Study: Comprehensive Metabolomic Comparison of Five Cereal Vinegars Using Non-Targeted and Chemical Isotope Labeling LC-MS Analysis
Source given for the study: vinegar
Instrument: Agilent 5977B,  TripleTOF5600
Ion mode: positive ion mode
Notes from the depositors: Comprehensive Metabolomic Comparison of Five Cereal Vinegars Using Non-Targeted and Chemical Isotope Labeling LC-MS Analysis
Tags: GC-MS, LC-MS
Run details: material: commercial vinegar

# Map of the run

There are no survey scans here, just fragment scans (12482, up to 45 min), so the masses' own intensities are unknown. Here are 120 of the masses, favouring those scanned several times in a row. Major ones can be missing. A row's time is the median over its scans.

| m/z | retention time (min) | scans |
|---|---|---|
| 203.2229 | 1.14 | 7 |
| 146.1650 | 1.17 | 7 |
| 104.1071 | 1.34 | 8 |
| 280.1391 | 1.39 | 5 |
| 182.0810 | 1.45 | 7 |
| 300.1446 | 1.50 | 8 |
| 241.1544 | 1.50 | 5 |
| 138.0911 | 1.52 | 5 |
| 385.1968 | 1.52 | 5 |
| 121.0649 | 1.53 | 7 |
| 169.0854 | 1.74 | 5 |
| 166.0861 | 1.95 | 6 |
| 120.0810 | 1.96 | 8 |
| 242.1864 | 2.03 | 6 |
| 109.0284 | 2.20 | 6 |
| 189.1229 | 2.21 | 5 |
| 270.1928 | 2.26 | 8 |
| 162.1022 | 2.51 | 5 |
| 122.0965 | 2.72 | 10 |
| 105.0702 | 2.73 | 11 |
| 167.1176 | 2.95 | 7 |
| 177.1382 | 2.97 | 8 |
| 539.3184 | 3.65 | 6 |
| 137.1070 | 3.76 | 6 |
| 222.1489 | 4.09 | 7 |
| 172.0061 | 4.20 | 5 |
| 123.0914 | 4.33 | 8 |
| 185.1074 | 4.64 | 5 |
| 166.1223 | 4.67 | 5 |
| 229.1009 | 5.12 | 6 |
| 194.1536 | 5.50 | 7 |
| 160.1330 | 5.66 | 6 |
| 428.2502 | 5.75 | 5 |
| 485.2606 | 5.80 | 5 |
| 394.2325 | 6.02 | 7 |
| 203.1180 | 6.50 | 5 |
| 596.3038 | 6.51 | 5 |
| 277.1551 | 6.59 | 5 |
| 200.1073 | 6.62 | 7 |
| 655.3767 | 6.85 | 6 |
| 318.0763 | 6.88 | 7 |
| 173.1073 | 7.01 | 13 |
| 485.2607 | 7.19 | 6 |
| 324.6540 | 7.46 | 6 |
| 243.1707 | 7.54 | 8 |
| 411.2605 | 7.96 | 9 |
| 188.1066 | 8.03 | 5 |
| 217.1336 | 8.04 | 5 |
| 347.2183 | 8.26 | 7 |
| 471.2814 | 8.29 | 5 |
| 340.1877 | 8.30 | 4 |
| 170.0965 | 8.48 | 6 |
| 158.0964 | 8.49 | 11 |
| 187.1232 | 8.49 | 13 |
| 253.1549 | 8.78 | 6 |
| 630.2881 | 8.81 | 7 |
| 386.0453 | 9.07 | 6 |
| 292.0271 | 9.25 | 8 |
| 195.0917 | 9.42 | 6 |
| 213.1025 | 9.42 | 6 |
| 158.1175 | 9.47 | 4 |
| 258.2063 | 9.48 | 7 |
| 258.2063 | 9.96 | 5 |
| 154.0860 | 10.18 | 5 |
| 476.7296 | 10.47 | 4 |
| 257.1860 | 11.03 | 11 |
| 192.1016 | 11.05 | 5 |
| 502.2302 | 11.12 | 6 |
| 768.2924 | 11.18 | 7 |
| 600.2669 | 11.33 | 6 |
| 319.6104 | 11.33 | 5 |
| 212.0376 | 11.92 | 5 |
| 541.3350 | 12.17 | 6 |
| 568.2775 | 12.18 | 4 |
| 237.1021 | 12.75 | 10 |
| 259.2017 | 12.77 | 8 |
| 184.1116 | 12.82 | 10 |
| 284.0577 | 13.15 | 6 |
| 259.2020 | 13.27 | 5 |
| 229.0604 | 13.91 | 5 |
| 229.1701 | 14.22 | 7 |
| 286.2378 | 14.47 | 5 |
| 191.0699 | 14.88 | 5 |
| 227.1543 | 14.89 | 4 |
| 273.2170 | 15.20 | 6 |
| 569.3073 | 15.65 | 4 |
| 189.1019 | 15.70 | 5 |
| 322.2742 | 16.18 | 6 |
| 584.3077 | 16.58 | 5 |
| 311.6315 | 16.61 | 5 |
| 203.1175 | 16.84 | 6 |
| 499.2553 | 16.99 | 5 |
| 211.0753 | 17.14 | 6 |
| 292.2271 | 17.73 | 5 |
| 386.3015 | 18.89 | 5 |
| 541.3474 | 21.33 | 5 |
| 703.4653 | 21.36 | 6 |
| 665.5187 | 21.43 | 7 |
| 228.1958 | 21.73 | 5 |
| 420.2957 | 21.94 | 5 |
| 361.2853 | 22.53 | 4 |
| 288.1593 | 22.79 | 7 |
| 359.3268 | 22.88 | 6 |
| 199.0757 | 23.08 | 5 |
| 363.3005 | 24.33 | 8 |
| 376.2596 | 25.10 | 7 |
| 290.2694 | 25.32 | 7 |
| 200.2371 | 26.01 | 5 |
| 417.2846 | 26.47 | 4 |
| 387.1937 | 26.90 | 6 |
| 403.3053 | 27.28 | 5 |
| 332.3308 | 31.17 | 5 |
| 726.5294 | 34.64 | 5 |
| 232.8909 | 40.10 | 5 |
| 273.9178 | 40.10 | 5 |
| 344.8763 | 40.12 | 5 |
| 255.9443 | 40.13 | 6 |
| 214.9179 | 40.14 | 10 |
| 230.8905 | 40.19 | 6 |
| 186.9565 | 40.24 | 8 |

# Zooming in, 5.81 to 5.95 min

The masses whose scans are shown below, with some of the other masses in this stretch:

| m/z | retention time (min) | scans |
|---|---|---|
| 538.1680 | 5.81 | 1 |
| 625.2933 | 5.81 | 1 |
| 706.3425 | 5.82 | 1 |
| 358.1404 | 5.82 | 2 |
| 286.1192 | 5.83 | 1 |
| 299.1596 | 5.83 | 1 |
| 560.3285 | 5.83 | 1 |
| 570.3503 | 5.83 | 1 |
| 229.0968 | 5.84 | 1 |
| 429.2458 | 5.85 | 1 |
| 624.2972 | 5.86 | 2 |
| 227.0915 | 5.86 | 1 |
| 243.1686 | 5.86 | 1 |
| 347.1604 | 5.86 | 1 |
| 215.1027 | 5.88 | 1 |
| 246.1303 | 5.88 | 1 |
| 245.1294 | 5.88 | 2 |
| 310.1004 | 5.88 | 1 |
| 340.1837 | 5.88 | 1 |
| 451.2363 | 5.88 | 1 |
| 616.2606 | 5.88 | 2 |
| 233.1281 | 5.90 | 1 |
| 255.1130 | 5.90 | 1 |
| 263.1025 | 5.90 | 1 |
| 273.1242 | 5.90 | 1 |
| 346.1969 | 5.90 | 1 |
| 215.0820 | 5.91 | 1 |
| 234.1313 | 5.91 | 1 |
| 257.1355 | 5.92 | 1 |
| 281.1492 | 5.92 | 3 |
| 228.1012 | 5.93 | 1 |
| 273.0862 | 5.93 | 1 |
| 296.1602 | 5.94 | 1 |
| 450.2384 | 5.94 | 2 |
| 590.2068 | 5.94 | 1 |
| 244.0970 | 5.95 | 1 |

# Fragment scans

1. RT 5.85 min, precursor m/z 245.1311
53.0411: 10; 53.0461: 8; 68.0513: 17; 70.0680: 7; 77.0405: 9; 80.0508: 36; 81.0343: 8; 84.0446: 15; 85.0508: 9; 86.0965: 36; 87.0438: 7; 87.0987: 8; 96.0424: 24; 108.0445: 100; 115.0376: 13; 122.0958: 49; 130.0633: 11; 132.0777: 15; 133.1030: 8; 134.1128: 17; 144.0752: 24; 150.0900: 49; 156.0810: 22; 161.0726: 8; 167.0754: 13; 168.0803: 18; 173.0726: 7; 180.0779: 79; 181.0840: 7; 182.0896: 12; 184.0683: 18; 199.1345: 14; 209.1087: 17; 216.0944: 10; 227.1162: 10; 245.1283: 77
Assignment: Small ions: 87.0438 C4H7O2+, 86.0965 C5H12N+, 84.0446 C4H6NO+, 81.0343 C5H5O+, 80.0508 C5H6N+. No formula scored well. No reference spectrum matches.

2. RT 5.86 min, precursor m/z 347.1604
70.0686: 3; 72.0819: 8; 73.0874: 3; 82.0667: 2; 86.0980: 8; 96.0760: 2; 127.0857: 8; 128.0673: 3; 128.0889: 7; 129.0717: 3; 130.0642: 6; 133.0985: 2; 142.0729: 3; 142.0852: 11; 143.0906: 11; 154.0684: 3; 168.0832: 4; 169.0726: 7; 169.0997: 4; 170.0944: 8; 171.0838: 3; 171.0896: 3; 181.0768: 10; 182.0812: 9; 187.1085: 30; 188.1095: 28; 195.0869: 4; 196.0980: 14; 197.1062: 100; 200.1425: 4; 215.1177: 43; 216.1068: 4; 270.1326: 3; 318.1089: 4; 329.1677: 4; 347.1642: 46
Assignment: Best ion formula, uncertain: C18H23N2O5+. (p = 0.55).
Fragment ions:
- 72.0819: C4H10N+
- 181.0768: C12H9N2+
- 182.0812: C9H12NO3+
- 187.1085: C8H15N2O3+
- 196.0980: C10H14NO3+
- 197.1062: C10H15NO3+•
- 215.1177: C13H15N2O+
- 347.1642: precursor

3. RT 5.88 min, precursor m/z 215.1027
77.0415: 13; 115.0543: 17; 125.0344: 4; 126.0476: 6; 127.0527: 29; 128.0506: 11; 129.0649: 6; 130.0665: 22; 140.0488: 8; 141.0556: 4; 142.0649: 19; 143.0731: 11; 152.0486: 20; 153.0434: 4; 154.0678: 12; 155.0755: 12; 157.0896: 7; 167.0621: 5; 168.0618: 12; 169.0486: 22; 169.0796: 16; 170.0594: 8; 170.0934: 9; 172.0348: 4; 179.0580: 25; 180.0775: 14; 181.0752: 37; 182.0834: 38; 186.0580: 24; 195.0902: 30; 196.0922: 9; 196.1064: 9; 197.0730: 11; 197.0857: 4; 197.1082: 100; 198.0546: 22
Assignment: No formula scored well. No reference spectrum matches.

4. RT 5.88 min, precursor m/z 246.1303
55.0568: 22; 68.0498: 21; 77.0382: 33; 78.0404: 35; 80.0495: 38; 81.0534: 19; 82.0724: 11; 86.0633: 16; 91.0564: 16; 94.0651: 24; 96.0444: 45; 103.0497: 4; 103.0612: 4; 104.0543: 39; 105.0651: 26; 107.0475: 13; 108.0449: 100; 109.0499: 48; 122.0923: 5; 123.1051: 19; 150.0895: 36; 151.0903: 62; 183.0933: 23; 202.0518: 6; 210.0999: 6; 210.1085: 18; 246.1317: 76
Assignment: Best ion formula, uncertain: C14H17N2O2+. What was isolated is the M+1 isotope of that ion.

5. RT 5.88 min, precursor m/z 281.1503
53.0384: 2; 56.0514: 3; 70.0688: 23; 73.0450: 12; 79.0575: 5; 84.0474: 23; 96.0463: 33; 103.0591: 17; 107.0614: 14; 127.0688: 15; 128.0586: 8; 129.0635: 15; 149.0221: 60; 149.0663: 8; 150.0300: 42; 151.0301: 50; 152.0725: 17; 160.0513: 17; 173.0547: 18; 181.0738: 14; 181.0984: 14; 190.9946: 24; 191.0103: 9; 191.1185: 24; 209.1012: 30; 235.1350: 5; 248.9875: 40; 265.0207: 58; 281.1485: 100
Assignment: Best ion formula, uncertain: C14H21N2O4+. A better scan would help confirm this.

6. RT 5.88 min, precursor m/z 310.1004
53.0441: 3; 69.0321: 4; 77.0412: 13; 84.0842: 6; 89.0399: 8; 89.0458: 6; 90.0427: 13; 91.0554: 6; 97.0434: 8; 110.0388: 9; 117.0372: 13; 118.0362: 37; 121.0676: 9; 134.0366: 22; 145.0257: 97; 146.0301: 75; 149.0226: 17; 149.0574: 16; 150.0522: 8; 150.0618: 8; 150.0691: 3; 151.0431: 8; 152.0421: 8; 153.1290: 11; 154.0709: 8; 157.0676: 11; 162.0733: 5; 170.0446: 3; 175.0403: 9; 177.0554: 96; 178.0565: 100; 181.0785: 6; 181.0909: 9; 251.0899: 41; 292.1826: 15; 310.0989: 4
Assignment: Composition C15H17O7+; not identified further. What was isolated is the M+1 isotope of that ion.

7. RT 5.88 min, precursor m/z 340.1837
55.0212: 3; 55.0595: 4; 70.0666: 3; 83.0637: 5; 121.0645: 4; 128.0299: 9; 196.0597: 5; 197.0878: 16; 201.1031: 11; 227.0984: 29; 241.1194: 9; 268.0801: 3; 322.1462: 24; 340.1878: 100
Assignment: Composition C14H27N3NaO5+; not identified further. Another ion of the same compound would help confirm this.

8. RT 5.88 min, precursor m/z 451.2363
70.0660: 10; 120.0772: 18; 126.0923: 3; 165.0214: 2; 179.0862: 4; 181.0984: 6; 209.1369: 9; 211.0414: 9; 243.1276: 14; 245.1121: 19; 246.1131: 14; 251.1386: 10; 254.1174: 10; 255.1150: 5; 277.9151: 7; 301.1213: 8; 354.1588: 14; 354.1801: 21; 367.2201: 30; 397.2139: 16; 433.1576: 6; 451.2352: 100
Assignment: Small ions: 126.0923 C7H12NO+, 70.0660 C4H8N+. No formula scored well. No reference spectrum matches.

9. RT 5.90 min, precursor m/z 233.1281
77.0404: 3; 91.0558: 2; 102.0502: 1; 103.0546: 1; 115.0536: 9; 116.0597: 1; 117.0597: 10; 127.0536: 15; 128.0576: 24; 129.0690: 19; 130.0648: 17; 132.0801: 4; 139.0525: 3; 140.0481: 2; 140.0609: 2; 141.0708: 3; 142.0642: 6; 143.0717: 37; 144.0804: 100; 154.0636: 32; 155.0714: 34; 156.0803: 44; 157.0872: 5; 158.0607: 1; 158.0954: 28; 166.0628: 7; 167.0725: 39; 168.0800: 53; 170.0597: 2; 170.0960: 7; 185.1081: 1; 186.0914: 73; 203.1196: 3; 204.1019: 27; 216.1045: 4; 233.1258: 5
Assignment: C13H17N2O2+; most likely C13H16N2O2 as [M+H]+. No structure assigned. (p = 1.00).
Fragment ions:
- 115.0536: C9H7+
- 127.0536: C10H7+
- 130.0648: C9H8N+
- 132.0801: C9H10N+
- 144.0804: C10H10N+
- 156.0803: C11H10N+
- 167.0725: C12H9N+•
- 170.0960: C12H12N+
- 186.0914: C12H12NO+
- 204.1019: C12H14NO2+

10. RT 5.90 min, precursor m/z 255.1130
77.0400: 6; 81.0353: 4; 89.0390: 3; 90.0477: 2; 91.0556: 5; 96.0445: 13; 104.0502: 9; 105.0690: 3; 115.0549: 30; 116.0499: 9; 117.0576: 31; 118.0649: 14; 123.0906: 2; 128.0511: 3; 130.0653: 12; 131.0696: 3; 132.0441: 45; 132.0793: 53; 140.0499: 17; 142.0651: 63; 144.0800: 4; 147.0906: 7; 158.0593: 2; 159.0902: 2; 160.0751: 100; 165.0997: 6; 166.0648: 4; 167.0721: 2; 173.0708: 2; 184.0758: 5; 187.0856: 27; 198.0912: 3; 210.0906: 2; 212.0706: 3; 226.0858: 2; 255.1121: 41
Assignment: Composition C15H15N2O2+; not identified further. (p = 1.00).
Fragment ions:
- 91.0556: C7H7+
- 96.0445: C5H6NO+
- 104.0502: C7H6N+
- 115.0549: C9H7+
- 116.0499: C8H6N+
- 117.0576: C8H7N+•
- 118.0649: C8H8N+
- 130.0653: C9H8N+
- 132.0441: C8H6NO+
- 140.0499: C10H6N+
- 142.0651: C10H8N+
- 160.0751: C10H10NO+
- 184.0758: C12H10NO+
- 255.1121: precursor

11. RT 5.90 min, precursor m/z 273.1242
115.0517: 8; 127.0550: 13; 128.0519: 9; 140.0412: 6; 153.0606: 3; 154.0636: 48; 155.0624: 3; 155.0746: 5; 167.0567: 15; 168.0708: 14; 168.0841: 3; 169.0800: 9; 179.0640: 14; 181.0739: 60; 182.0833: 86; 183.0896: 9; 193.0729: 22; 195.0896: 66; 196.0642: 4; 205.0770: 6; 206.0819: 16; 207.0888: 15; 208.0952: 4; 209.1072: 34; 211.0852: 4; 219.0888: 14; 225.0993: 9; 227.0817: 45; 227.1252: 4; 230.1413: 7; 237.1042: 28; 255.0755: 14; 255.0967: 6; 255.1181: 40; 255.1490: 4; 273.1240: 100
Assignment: C15H17N2O3+; most likely C15H16N2O3 as [M+H]+. No structure assigned. (p = 0.95).
Fragment ions:
- 115.0517: C4H7N2O2+
- 127.0550: C10H7+
- 154.0636: C8H10O3+•
- 181.0739: C9H11NO3+•
- 182.0833: C12H10N2+•
- 193.0729: C10H11NO3+•
- 195.0896: C10H13NO3+•
- 205.0770: C14H9N2+
- 206.0819: C11H12NO3+
- 207.0888: C11H13NO3+•
- 209.1072: C14H13N2+
- 219.0888: C12H13NO3+•
- 227.0817: C13H11N2O2+
- 237.1042: C15H13N2O+
- 273.1240: precursor
Possible structures for C15H16N2O3 [M+H]+ (probability):
- 19% 4-(9H-Pyrido[3,4-b]indol-1-yl)-1,2,4-butanetriol, OCC(O)CC(O)c1nccc2c1[nH]c1ccccc12
- 12% OCC(O)C(O)Cc1nccc2c1[nH]c1ccccc12 (in silico)
- 69% other

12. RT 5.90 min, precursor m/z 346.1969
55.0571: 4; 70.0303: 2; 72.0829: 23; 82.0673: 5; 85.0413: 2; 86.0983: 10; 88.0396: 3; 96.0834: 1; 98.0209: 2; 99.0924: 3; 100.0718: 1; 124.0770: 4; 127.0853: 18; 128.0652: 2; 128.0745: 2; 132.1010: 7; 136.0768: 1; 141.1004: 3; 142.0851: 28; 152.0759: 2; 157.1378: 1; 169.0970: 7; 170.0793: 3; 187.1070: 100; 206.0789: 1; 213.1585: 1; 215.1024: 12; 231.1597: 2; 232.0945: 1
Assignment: Best ion formula, uncertain: C18H29NNaO4+. Another ion of the same compound would help confirm this. Much of the strong signal is not assigned to this ion.

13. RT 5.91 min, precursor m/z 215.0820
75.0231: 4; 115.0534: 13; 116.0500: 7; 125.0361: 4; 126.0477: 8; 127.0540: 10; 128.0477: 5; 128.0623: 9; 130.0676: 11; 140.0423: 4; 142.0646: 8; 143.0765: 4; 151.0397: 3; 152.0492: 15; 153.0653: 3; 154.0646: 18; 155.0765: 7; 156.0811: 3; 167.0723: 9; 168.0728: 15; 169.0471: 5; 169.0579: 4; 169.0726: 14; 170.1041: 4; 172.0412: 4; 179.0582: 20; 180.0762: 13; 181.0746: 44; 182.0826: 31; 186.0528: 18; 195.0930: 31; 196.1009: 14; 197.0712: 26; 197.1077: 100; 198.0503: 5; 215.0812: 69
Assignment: Best ion formula, uncertain: C12H11N2O2+.

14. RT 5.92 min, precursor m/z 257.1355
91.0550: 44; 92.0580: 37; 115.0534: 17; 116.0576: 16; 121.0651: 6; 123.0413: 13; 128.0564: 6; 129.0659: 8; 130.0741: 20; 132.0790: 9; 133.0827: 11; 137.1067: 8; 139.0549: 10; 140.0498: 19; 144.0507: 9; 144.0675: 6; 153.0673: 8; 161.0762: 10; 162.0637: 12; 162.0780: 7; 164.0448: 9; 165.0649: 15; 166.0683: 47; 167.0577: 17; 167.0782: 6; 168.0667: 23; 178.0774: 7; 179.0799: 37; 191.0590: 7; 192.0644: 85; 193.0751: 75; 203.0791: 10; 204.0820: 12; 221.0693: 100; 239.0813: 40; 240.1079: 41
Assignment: Small ions: 91.0550 C7H7+. No formula scored well. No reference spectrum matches.

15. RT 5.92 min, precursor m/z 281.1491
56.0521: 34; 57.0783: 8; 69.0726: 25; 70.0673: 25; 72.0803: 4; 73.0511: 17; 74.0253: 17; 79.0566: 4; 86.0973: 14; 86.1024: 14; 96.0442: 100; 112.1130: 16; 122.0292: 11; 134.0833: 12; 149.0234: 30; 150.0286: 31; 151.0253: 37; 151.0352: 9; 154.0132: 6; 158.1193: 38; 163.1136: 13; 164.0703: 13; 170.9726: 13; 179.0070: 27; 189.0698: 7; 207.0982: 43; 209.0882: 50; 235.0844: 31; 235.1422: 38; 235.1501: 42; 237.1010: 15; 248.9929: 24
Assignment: Composition C14H21N2O4+; not identified further. A better scan would help confirm this.

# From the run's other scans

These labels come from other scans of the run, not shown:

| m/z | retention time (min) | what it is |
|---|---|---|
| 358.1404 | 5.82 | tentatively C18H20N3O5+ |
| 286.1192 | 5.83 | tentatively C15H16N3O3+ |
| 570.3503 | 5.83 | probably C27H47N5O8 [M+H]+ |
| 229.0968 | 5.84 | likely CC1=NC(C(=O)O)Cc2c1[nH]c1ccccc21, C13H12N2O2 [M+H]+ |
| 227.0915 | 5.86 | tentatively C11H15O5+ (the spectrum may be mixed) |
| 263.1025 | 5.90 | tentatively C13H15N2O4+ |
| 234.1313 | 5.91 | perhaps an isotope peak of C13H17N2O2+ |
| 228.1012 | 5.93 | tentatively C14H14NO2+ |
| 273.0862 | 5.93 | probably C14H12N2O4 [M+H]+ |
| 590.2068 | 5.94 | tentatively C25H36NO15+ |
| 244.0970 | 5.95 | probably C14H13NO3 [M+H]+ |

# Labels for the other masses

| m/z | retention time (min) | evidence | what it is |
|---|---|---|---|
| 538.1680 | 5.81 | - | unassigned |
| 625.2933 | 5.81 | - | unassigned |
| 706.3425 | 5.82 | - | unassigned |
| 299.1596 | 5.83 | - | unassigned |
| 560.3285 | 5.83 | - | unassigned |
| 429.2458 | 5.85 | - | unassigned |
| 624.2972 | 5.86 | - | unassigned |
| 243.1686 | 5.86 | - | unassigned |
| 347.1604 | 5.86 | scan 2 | tentatively C18H23N2O5+ |
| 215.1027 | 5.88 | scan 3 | unassigned |
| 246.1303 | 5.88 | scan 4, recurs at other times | perhaps an isotope peak of C14H17N2O2+ (perhaps background, or a peak's tail) |
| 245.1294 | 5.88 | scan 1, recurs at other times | unassigned (perhaps background, or a peak's tail) |
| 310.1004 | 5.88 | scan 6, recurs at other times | perhaps an isotope peak of C15H17O7+ (perhaps background, or a peak's tail) |
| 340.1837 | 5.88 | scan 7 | probably C14H27N3NaO5+ |
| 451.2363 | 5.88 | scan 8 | unassigned |
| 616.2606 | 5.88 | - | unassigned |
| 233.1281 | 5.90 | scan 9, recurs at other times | probably C13H16N2O2 [M+H]+ (perhaps background, or a peak's tail) |
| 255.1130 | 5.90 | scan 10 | C15H15N2O2+ |
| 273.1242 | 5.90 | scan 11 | probably C15H16N2O3 [M+H]+ |
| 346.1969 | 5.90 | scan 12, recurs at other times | tentatively C18H29NNaO4+ (the spectrum may be mixed) (perhaps background, or a peak's tail) |
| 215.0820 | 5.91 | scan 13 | tentatively C12H11N2O2+ |
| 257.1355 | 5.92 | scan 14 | unassigned |
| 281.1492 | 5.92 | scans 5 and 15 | tentatively C14H21N2O4+ |
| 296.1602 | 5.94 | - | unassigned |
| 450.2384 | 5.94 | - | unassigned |